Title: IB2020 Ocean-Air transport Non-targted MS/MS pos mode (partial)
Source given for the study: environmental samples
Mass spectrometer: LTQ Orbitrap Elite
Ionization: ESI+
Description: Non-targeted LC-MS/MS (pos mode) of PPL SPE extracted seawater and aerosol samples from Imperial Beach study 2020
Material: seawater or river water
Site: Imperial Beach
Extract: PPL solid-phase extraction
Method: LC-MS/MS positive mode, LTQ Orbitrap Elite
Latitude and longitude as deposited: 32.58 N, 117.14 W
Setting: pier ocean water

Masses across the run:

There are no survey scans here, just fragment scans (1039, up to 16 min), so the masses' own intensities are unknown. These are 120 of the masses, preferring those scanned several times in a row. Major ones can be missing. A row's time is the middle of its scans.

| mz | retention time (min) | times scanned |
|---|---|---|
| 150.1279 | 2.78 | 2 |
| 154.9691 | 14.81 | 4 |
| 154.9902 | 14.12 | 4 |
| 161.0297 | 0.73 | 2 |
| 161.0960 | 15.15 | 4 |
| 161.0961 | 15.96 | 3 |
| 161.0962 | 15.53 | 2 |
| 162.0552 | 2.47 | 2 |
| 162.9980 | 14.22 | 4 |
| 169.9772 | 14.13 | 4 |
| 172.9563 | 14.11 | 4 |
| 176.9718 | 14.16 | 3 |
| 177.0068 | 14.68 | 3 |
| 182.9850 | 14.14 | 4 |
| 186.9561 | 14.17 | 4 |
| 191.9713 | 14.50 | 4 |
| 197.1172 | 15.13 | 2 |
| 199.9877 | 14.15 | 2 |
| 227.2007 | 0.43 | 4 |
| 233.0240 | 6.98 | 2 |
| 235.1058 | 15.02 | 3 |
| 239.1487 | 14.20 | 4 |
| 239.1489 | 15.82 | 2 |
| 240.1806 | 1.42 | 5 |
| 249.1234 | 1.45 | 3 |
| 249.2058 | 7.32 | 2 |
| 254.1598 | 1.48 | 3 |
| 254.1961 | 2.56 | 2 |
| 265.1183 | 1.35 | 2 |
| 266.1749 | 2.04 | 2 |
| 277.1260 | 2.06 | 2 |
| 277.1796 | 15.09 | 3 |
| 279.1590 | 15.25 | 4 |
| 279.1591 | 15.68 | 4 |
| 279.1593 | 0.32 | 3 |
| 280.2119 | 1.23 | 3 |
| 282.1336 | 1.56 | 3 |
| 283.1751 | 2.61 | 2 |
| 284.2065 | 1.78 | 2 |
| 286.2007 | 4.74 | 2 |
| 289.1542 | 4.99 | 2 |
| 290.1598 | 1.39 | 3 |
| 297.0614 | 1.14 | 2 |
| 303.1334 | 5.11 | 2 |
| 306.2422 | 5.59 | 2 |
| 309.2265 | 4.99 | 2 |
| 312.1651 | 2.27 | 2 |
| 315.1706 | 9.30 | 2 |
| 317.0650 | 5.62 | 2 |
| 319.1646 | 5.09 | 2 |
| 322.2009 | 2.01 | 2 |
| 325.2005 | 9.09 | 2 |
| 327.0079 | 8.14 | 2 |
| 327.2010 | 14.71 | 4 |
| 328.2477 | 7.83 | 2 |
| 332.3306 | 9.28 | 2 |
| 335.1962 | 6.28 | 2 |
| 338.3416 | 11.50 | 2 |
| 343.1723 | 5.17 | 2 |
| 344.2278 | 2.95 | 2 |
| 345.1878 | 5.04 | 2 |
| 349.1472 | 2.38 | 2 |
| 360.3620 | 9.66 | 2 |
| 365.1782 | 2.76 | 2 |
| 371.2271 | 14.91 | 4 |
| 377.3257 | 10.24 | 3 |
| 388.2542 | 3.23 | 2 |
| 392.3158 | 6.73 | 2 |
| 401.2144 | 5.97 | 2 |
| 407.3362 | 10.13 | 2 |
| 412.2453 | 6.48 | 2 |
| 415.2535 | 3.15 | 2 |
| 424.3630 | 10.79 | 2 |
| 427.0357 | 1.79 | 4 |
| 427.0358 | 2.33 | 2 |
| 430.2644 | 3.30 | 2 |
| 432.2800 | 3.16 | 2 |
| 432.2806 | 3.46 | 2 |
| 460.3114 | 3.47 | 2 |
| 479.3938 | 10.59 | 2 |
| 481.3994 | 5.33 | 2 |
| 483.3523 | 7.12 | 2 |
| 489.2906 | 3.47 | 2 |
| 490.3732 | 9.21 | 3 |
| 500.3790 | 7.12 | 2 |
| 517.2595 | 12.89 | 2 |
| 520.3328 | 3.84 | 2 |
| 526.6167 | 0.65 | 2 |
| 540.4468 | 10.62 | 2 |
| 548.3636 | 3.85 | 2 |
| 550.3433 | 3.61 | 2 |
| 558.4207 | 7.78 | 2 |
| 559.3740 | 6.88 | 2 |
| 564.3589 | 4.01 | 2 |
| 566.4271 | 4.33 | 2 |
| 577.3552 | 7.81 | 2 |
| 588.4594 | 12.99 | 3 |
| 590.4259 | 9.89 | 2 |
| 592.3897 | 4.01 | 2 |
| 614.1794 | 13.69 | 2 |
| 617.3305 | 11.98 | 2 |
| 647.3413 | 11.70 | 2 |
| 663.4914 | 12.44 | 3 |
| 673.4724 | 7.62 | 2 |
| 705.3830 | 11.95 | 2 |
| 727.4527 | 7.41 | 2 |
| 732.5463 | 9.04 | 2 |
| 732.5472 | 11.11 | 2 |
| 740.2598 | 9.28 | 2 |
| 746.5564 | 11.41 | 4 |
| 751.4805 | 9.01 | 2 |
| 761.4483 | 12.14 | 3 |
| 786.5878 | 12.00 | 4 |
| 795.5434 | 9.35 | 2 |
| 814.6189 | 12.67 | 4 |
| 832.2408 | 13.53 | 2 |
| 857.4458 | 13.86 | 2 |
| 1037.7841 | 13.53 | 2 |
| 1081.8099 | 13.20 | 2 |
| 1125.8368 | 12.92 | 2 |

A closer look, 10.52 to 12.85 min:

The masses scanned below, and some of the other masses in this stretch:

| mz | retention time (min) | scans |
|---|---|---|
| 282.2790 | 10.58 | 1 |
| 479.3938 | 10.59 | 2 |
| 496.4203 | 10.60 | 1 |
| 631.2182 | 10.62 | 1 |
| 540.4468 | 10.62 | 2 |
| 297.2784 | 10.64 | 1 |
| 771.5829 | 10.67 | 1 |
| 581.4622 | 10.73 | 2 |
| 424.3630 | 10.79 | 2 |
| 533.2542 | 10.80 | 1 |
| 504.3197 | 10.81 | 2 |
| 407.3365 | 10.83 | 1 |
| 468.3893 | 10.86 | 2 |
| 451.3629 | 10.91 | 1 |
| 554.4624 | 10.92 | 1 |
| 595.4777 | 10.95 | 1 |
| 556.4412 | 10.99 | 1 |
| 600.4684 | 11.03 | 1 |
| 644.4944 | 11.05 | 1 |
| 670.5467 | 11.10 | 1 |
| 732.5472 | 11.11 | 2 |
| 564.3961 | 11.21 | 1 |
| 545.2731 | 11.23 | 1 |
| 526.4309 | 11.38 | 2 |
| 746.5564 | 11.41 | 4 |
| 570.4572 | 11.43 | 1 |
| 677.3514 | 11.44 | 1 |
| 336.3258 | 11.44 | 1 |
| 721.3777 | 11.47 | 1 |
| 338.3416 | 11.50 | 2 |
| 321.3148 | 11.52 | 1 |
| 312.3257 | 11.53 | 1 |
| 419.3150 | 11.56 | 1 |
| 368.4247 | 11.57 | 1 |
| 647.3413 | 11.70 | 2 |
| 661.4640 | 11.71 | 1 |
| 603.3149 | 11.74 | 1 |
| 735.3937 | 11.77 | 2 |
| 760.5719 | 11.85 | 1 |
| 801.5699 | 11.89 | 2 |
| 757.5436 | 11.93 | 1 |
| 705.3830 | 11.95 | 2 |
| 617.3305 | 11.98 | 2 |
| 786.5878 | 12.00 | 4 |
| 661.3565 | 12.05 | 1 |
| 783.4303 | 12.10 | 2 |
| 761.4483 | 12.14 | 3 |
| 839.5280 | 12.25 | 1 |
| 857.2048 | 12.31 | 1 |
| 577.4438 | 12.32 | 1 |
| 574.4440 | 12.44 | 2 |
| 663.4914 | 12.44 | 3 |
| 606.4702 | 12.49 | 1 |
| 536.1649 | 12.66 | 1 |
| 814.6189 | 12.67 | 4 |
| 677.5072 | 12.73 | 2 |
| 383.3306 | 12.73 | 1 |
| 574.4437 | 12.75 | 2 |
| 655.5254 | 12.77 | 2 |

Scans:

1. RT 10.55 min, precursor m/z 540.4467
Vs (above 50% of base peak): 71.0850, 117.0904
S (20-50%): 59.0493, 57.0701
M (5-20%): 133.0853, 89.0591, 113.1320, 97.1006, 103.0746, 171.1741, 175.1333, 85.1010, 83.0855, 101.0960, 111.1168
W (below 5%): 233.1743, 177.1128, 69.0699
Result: Tentatively CCCCCCCCCCCCOCC(C)OCC(C)OCCOCCOCCOCCOCCO or a related isomer (C28H58O8, [M+NH4]+). Confidence 0.51. Class: Organooxygen compounds.
Peak assignments: 57.0701 C4H9+; 59.0493 C3H7O+; 69.0699 C5H9+; 71.0850 C5H11+; 83.0855 C6H11+; 85.1010 C6H13+; 97.1006 C7H13+; 101.0960 C6H13O+; 103.0746 C5H11O2+; 111.1168 C8H15+; 113.1320 C8H17+; 117.0904 C6H13O2+; 171.1741 C11H23O+; 233.1743 C12H25O4+

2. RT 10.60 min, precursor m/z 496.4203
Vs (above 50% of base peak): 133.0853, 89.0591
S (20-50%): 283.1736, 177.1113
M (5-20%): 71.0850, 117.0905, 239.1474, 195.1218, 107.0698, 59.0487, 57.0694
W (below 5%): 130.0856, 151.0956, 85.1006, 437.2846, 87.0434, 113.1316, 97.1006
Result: Ion C26H58NO7+, likely [M+NH4]+ of C26H54O7; structure open. Confidence 0.89.
Peak assignments: 57.0694 C4H9+; 59.0487 C3H7O+; 71.0850 C5H11+; 107.0698 C4H11O3+; 117.0905 C6H13O2+; 151.0956 C6H15O4+; 195.1218 C8H19O5+; 239.1474 C10H23O6+; 283.1736 C12H27O7+

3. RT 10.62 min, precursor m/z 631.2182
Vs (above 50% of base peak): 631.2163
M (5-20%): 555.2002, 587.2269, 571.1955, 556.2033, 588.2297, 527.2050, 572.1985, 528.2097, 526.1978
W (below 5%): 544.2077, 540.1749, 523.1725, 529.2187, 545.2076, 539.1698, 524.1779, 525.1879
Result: Ion C36H31N4O7+, likely [M+H]+ of C36H30N4O7; structure open. Confidence 0.81.
Peak assignments: 524.1779 C30H26N3O6+; 539.1698 C33H23N4O4+ (loss of C3H8O3); 540.1749 C30H26N3O7+ (loss of C6H5N); 555.2002 C34H27N4O4+ (loss of C2H4O3); 571.1955 C34H27N4O5+ (loss of C2H4O2); 587.2269 C35H31N4O5+ (loss of CO2); 631.2163 C36H31N4O7+ (precursor)
Chance of each structure for C36H30N4O7 [M+H]+: C=CC1=C(C(=O)OC)c2cc3[nH]c(cc4nc(c5c6[nH]c(cc1n2)c(C)c6C(=O)C5C(=O)OC)C(C=CC(=O)O)=C4C)c(C)c3C=C 0.22; other 0.78

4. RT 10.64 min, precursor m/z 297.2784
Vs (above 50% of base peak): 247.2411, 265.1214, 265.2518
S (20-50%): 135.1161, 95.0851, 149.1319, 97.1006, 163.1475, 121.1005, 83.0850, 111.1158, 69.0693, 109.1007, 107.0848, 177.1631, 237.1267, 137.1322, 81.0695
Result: Ion formula C19H37O2+; adduct and structure open. Confidence 0.99.
Peak assignments: 69.0693 C5H9+; 81.0695 C6H9+; 83.0850 C6H11+; 95.0851 C7H11+; 97.1006 C7H13+; 107.0848 C8H11+; 109.1007 C8H13+; 111.1158 C8H15+; 121.1005 C9H13+; 135.1161 C10H15+; 137.1322 C10H17+; 149.1319 C11H17+; 163.1475 C12H19+; 247.2411 C18H31+; 265.2518 C18H33O+ (loss of CH4O)

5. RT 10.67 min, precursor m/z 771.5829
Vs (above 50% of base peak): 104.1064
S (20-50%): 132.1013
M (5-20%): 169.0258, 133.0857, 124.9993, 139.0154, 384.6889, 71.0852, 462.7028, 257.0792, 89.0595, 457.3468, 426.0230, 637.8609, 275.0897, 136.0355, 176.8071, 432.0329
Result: Tentative composition C40H83O13+. A better scan would help confirm this. Much of the strong signal is not assigned to this ion.

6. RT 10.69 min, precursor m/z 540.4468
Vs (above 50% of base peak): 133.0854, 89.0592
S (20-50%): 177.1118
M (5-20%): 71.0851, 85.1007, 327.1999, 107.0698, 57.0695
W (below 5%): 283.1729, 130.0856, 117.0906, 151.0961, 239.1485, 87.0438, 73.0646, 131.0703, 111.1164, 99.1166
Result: Tentatively CCCCCCCCCCCCCCOCCOCCOCCOCCOCCOCCOCCO or a related isomer (C28H58O8, [M+NH4]+). Confidence 0.58. Class: Organooxygen compounds.
Peak assignments: 57.0695 C4H9+; 71.0851 C5H11+; 85.1007 C6H13+; 107.0698 C4H11O3+; 283.1729 C12H27O7+; 327.1999 C14H31O8+

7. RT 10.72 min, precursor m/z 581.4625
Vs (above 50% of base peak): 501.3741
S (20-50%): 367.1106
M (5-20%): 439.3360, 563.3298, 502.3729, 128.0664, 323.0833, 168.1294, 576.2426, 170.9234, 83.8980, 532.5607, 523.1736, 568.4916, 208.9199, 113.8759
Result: Tentative composition C31H65O9+. A better scan would help confirm this.

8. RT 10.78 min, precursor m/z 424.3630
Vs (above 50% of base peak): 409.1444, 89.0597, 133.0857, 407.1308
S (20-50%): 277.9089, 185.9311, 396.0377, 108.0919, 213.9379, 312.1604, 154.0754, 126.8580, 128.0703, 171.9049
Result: Tentative composition C22H50NO6+.

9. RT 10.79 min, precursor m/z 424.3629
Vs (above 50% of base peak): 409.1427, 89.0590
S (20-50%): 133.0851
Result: Tentative composition C22H50NO6+.

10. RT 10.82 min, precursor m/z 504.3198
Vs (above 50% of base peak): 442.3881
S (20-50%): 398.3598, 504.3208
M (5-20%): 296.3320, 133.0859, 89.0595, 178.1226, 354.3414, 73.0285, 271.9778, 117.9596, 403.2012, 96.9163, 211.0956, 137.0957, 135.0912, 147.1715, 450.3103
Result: Reads as siloxane background ion. A better scan would help confirm this. Confidence 0.93.

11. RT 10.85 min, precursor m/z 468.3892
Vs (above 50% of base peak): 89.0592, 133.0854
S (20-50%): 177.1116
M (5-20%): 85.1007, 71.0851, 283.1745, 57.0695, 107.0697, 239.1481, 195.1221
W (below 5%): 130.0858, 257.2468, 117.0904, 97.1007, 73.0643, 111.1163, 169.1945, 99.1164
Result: Ion C24H54NO7+, likely [M+NH4]+ of C24H50O7; structure open. Confidence 0.81. Class: Organooxygen compounds.
Peak assignments: 57.0695 C4H9+; 71.0851 C5H11+; 85.1007 C6H13+; 107.0697 C4H11O3+; 117.0904 C6H13O2+; 195.1221 C8H19O5+; 239.1481 C10H23O6+; 257.2468 C16H33O2+; 283.1745 C12H27O7+
Chance of each structure for C24H50O7 [M+NH4]+: Hexaethylene glycol monododecyl ether, CCCCCCCCCCCCOCCOCCOCCOCCOCCOCCO 0.38; CCCCCCCCCCC(C)OCCOCCOCCOCCOCCOCCO (in silico) 0.05; other 0.57

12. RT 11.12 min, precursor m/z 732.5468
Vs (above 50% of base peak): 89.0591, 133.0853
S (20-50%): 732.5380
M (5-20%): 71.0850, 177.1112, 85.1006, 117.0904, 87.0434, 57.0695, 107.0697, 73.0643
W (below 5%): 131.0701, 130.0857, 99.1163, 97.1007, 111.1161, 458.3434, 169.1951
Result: Tentatively CCCCCCCCCCCCOCCOCCOCCOCCOCCOCCOCCOCCOCCOCCOCCOCCO or a related isomer (C36H74O13, [M+NH4]+). Confidence 0.52. Class: Organooxygen compounds.
Peak assignments: 57.0695 C4H9+; 71.0850 C5H11+; 73.0643 C4H9O+; 85.1006 C6H13+; 87.0434 C4H7O2+; 89.0591 C4H9O2+; 107.0697 C4H11O3+; 117.0904 C6H13O2+; 131.0701 C6H11O3+; 133.0853 C6H13O3+; 177.1112 C8H17O4+; 732.5380 C36H78NO13+ (precursor)
Chance of each structure for C36H74O13 [M+NH4]+: CCCCCCCCCCCCOCCOCCOCCOCCOCCOCCOCCOCCOCCOCCOCCOCCO 0.33; other 0.67

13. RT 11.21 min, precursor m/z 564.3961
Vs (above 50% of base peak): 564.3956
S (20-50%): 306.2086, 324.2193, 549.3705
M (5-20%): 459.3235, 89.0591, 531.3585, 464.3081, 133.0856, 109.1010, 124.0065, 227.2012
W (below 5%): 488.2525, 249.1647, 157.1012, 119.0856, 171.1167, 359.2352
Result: Small ions: 171.1167 C13H15+, 133.0856 C6H13O3+, 119.0856 C9H11+, 109.1010 C8H13+, 89.0591 C4H9O2+. No confident formula. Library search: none.

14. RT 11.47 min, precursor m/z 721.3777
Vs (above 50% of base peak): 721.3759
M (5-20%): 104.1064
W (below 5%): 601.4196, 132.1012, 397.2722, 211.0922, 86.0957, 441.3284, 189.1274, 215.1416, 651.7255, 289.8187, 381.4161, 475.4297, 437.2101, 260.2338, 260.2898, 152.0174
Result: Neutral losses: C12H20O10 to 397.2722. Small ions: 132.1012 C6H14NO2+, 104.1064 C5H14NO+, 86.0957 C5H12N+. No confident formula. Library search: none.

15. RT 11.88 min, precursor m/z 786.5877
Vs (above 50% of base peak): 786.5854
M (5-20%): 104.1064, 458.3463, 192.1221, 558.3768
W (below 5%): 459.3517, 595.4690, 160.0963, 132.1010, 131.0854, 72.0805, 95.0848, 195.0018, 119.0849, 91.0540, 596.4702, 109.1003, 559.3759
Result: Tentative composition C47H80NO8+.
Peak assignments: 72.0805 C4H10N+; 91.0540 C7H7+; 95.0848 C7H11+; 104.1064 C5H14NO+; 109.1003 C8H13+; 119.0849 C9H11+; 131.0854 C10H11+; 132.1010 C6H14NO2+; 160.0963 C7H14NO3+; 192.1221 C8H18NO4+; 458.3463 C25H48NO6+; 558.3768 C33H52NO6+; 595.4690 C39H63O4+; 786.5854 C47H80NO8+ (precursor)

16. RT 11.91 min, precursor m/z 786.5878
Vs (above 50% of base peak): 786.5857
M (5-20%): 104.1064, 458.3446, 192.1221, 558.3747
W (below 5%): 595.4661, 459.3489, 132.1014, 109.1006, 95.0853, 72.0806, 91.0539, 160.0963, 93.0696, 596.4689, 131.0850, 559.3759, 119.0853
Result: Tentative composition C47H80NO8+.
Peak assignments: 72.0806 C4H10N+; 91.0539 C7H7+; 93.0696 C7H9+; 95.0853 C7H11+; 104.1064 C5H14NO+; 109.1006 C8H13+; 119.0853 C9H11+; 131.0850 C10H11+; 132.1014 C6H14NO2+; 160.0963 C7H14NO3+; 192.1221 C8H18NO4+; 458.3446 C25H48NO6+; 558.3747 C33H52NO6+; 786.5857 C47H80NO8+ (precursor)

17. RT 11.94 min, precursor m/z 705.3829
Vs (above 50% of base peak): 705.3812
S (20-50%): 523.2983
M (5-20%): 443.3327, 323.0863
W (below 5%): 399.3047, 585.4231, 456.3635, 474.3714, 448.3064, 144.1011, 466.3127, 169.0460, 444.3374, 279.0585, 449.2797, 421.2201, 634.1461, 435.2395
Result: Tentative composition C36H58NaO12+. A better scan would help confirm this.

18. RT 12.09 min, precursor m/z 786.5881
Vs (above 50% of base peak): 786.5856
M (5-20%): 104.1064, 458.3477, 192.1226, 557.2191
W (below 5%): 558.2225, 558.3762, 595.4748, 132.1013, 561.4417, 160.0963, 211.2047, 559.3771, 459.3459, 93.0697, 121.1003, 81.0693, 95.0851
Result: Tentative composition C47H80NO8+.
Peak assignments: 81.0693 C6H9+; 93.0697 C7H9+; 95.0851 C7H11+; 104.1064 C5H14NO+; 121.1003 C9H13+; 132.1013 C6H14NO2+; 160.0963 C7H14NO3+; 192.1226 C8H18NO4+; 211.2047 C14H27O+; 459.3459 C29H47O4+; 558.3762 C33H52NO6+; 786.5856 C47H80NO8+ (precursor)

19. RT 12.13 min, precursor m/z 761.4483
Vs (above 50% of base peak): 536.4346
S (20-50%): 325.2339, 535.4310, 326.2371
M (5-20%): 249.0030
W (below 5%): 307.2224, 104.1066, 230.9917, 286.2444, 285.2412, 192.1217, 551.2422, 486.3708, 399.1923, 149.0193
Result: Tentative composition C37H70NaO12S+. Confidence 0.53.
Peak assignments: 249.0030 C6H10NaO7S+; 307.2224 C17H32NaO3+; 325.2339 C17H34NaO4+; 535.4310 C31H60NaO5+

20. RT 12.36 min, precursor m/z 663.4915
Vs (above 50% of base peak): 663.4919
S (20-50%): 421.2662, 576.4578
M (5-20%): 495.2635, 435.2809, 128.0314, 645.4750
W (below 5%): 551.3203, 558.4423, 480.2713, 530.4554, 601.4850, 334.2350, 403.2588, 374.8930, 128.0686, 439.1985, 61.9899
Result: Ion C36H68N2NaO7+, likely [M+Na]+ of C36H68N2O7; structure open. Confidence 0.89. Class: Carboxylic acids and derivatives. A better scan would help confirm this.
Peak assignments: 128.0314 C3H7NNaO3+; 128.0686 C4H11NNaO2+; 421.2662 C21H38N2NaO5+; 435.2809 C22H40N2NaO5+; 530.4554 C34H60NO3+; 663.4919 C36H68N2NaO7+ (precursor)
Chance of each structure for C36H68N2O7 [M+Na]+: CC(C)CCCCCCCCCCCC(=O)OC(CCCCCCCCCCC(C)C)CC(=O)NCC(=O)NC(CO)C(=O)O 0.25; Topostin D (D640), CCCCCCCCCCCCCC(CC(=O)NCC(=O)NC(CO)C(=O)O)OC(=O)CCCCCCCCCCCC(C)C 0.05; NAGlySer 15:0/16:0, CCCCCCCCCCCCCCC(=O)OC(CCCCCCCC)CCCCCCC(=O)NCC(=O)NC(CO)C(=O)O 0.04; CC(C)CCCCCCCCCCCC(CC(=O)NCC(=O)NC(CO)C(=O)O)OC(=O)CCCCCCCCCCC(C)C (in silico) 0.04; other 0.62

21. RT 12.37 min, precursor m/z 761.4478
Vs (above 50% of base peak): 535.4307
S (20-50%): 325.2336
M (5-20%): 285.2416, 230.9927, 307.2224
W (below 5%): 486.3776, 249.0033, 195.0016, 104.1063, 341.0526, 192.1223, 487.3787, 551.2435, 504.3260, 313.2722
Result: Tentatively the lipid SQDG 28:0 (C37H70O12S, [M+Na]+). Confidence 0.67.
Peak assignments: 230.9927 C6H8NaO6S+; 249.0033 C6H10NaO7S+; 285.2416 C17H33O3+; 307.2224 C17H32NaO3+; 325.2336 C17H34NaO4+

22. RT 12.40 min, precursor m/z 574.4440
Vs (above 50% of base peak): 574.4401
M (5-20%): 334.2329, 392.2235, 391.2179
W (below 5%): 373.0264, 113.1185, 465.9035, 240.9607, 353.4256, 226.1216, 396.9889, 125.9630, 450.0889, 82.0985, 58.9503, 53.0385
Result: Ion formula C33H61NNaO5+; adduct and structure open. A better scan would help confirm this.

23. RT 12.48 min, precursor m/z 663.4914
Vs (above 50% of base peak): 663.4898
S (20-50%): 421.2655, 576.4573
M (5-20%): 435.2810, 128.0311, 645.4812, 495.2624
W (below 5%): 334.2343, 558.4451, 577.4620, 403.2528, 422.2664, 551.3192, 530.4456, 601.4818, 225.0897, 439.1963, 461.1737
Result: Tentatively Topostin D (D640), CCCCCCCCCCCCCC(CC(=O)NCC(=O)NC(CO)C(=O)O)OC(=O)CCCCCCCCCCCC(C)C or a related isomer (C36H68N2O7, [M+Na]+). Confidence 0.52. Class: Carboxylic acids and derivatives.
Peak assignments: 128.0311 C3H7NNaO3+; 225.0897 C15H13O2+; 334.2343 C18H33NNaO3+; 421.2655 C21H38N2NaO5+; 435.2810 C22H40N2NaO5+; 558.4451 C33H61NNaO4+; 576.4573 C33H63NNaO5+ (loss of C3H5NO2); 663.4898 C36H68N2NaO7+ (precursor)

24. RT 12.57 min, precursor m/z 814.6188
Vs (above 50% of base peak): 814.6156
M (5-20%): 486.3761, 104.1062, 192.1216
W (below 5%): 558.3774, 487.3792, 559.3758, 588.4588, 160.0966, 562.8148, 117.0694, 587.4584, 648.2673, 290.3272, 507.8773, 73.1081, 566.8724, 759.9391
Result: Small ions: 160.0966 C7H14NO3+, 117.0694 C9H9+, 104.1062 C5H14NO+. No confident formula. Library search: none.

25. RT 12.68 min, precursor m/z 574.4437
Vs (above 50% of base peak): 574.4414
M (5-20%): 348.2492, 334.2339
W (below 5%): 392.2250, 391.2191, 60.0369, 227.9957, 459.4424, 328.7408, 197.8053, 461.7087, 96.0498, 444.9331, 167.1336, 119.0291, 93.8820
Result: Ion C33H61NNaO5+, likely [M+Na]+ of C33H61NO5; structure open. Confidence 0.92. Class: Carboxylic acids and derivatives. A better scan would help confirm this.
Peak assignments: 334.2339 C18H33NNaO3+; 348.2492 C19H35NNaO3+; 574.4414 C33H61NNaO5+ (precursor)
Chance of each structure for C33H61NO5 [M+Na]+: CC(C)CCCCCCCC=CCCC(=O)OC(CCCCCCCCCCC(C)C)CC(=O)NCC(=O)O 0.21; 2-[8-[(Z)-pentadec-9-enoyl]oxyhexadecanoylamino]acetic acid, CCCCCC=CCCCCCCCC(=O)OC(CCCCCCCC)CCCCCCC(=O)NCC(=O)O 0.12; other 0.67

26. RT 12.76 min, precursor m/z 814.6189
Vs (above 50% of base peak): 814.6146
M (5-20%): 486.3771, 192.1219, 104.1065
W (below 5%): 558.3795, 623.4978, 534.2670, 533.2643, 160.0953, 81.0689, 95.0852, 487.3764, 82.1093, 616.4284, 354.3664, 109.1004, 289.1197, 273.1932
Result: Small ions: 109.1004 C8H13+, 104.1065 C5H14NO+, 95.0852 C7H11+. No confident formula. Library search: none.

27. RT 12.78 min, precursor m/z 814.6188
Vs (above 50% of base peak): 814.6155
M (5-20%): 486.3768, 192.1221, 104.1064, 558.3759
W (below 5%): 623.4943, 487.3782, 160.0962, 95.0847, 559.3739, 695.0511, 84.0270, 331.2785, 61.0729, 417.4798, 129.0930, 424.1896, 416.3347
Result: Small ions: 160.0962 C7H14NO3+, 104.1064 C5H14NO+, 95.0847 C7H11+. No confident formula. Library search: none.

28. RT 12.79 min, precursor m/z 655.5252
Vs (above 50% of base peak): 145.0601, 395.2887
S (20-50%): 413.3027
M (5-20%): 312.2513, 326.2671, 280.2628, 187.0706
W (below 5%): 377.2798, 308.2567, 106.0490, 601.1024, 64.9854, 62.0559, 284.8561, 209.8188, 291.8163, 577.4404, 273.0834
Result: Ion C37H71N2O7+, likely [M+H]+ of C37H70N2O7; structure open. Confidence 0.97. Class: Carboxylic acids and derivatives.
Peak assignments: 145.0601 C5H9N2O3+; 187.0706 C7H11N2O4+; 280.2628 C18H34NO+; 308.2567 C19H34NO2+; 312.2513 C18H34NO3+; 326.2671 C19H36NO3+; 395.2887 C22H39N2O4+

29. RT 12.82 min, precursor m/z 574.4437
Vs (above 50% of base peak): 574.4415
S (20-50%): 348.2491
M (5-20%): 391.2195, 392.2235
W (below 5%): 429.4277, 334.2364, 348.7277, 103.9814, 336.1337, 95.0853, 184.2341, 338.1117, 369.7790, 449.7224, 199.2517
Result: Tentatively CCCCC=CCCCCCCCC(=O)OC(CCCCCCCC)CCCCCCCC(=O)NCC(=O)O or a related isomer (C33H61NO5, [M+Na]+). Confidence 0.51. Class: Carboxylic acids and derivatives. A better scan would help confirm this.
Peak assignments: 95.0853 C7H11+; 334.2364 C20H32NO3+; 348.2491 C19H35NNaO3+; 429.4277 C27H57O3+; 574.4415 C33H61NNaO5+ (precursor)
Chance of each structure for C33H61NO5 [M+Na]+: CCCCC=CCCCCCCCC(=O)OC(CCCCCCCC)CCCCCCCC(=O)NCC(=O)O 0.18; CC(C)CCCCCCC=CCCC(=O)OC(CCCCCCCCCCCC(C)C)CC(=O)NCC(=O)O (in silico) 0.07; other 0.75

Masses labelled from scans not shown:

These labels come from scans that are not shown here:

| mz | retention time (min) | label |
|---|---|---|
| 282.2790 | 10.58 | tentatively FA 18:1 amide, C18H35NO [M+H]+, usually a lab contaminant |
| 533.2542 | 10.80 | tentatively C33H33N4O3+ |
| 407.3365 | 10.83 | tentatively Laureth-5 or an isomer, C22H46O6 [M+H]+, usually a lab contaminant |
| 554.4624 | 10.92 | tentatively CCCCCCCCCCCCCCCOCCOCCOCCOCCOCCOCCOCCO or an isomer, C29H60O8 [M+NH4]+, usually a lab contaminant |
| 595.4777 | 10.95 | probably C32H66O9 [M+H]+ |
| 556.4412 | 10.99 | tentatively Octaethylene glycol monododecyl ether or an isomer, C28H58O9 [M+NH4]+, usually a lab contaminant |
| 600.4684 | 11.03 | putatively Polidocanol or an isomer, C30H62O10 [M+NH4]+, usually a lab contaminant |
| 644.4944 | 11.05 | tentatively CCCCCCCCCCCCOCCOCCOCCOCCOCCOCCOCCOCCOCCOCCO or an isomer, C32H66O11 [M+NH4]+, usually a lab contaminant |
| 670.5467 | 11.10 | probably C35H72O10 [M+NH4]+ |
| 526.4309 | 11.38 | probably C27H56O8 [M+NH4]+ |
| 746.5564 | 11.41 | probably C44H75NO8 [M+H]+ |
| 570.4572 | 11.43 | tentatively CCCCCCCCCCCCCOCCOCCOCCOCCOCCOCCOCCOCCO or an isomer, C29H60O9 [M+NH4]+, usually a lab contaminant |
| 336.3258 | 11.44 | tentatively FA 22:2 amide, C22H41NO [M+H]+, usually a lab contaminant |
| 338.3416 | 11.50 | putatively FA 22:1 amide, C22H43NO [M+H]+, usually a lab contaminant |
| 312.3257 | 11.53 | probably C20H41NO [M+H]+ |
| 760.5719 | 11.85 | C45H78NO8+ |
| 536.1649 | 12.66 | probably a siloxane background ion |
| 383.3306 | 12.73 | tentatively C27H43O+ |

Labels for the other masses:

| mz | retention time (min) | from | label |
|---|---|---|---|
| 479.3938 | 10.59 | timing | probably [M+H]+ of the molecule that gives 496.4203 (C26H54O7) |
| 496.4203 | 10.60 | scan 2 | probably C26H54O7 [M+NH4]+ |
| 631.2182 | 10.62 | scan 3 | probably C36H30N4O7 [M+H]+ |
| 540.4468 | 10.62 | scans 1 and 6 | tentatively CCCCCCCCCCCCOCC(C)OCC(C)OCCOCCOCCOCCOCCO or an isomer, C28H58O8 [M+NH4]+, usually a lab contaminant |
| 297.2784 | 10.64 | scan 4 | C19H37O2+ |
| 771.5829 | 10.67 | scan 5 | tentatively C40H83O13+ (the spectrum may be mixed) |
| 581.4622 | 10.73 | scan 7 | tentatively C31H65O9+ |
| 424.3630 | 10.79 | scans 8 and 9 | tentatively C22H50NO6+ |
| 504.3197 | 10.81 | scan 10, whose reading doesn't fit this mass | unlabelled |
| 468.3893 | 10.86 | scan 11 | probably C24H50O7 [M+NH4]+ |
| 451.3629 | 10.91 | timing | probably [M+H]+ of the molecule that gives 468.3893 (C24H50O7) |
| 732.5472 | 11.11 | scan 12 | tentatively CCCCCCCCCCCCOCCOCCOCCOCCOCCOCCOCCOCCOCCOCCOCCOCCO or an isomer, C36H74O13 [M+NH4]+, usually a lab contaminant |
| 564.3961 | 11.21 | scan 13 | unlabelled |
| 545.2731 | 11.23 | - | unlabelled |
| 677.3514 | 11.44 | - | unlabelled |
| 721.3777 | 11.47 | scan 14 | unlabelled |
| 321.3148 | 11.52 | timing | probably [M+H-NH3]+ of the molecule that gives 338.3416 (putatively FA 22:1 amide), usually a lab contaminant |
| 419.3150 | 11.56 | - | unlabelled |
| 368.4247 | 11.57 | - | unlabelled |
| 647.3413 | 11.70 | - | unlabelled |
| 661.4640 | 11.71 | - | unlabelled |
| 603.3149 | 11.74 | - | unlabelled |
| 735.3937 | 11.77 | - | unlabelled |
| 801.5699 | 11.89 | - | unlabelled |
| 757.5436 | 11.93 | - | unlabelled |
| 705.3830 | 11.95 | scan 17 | tentatively C36H58NaO12+ |
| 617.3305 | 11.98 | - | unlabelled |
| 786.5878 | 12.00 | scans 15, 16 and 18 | tentatively C47H80NO8+ |
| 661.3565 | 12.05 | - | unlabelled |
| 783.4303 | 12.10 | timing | probably [M+2Na-H]+ of the molecule that gives 761.4483 (tentatively SQDG 28:0) |
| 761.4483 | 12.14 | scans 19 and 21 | tentatively SQDG 28:0, C37H70O12S [M+Na]+ |
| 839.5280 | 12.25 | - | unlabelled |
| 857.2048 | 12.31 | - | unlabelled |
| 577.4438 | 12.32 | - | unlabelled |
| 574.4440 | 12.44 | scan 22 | probably C33H61NNaO5+ |
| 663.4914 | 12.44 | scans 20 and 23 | tentatively Topostin D (D640) or an isomer, C36H68N2O7 [M+Na]+ |
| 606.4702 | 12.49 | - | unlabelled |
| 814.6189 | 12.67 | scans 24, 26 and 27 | unlabelled |
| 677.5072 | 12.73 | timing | probably [M+Na]+ of the molecule that gives 655.5254 (C37H70N2O7) |
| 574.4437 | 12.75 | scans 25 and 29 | tentatively CCCCC=CCCCCCCCC(=O)OC(CCCCCCCC)CCCCCCCC(=O)NCC(=O)O or an isomer, C33H61NO5 [M+Na]+ |
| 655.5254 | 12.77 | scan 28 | probably C37H70N2O7 [M+H]+ |

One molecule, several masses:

- At 10.60 min, 2 masses probably come from one molecule, C26H54O7: 496.4203 [M+NH4]+ and 479.3938 [M+H]+.
- At 10.86 min, 2 masses probably come from one molecule, C24H50O7: 468.3893 [M+NH4]+ and 451.3629 [M+H]+.
- At 11.50 min, 2 masses probably come from one molecule, putatively FA 22:1 amide (C22H43NO), usually a lab contaminant: 338.3416 [M+H]+ and 321.3148 [M+H-NH3]+.
- At 12.14 min, 2 masses probably come from one molecule, tentatively SQDG 28:0 (C37H70O12S): 761.4483 [M+Na]+ and 783.4303 [M+2Na-H]+.
- At 12.77 min, 2 masses probably come from one molecule, C37H70N2O7: 655.5254 [M+H]+ and 677.5072 [M+Na]+.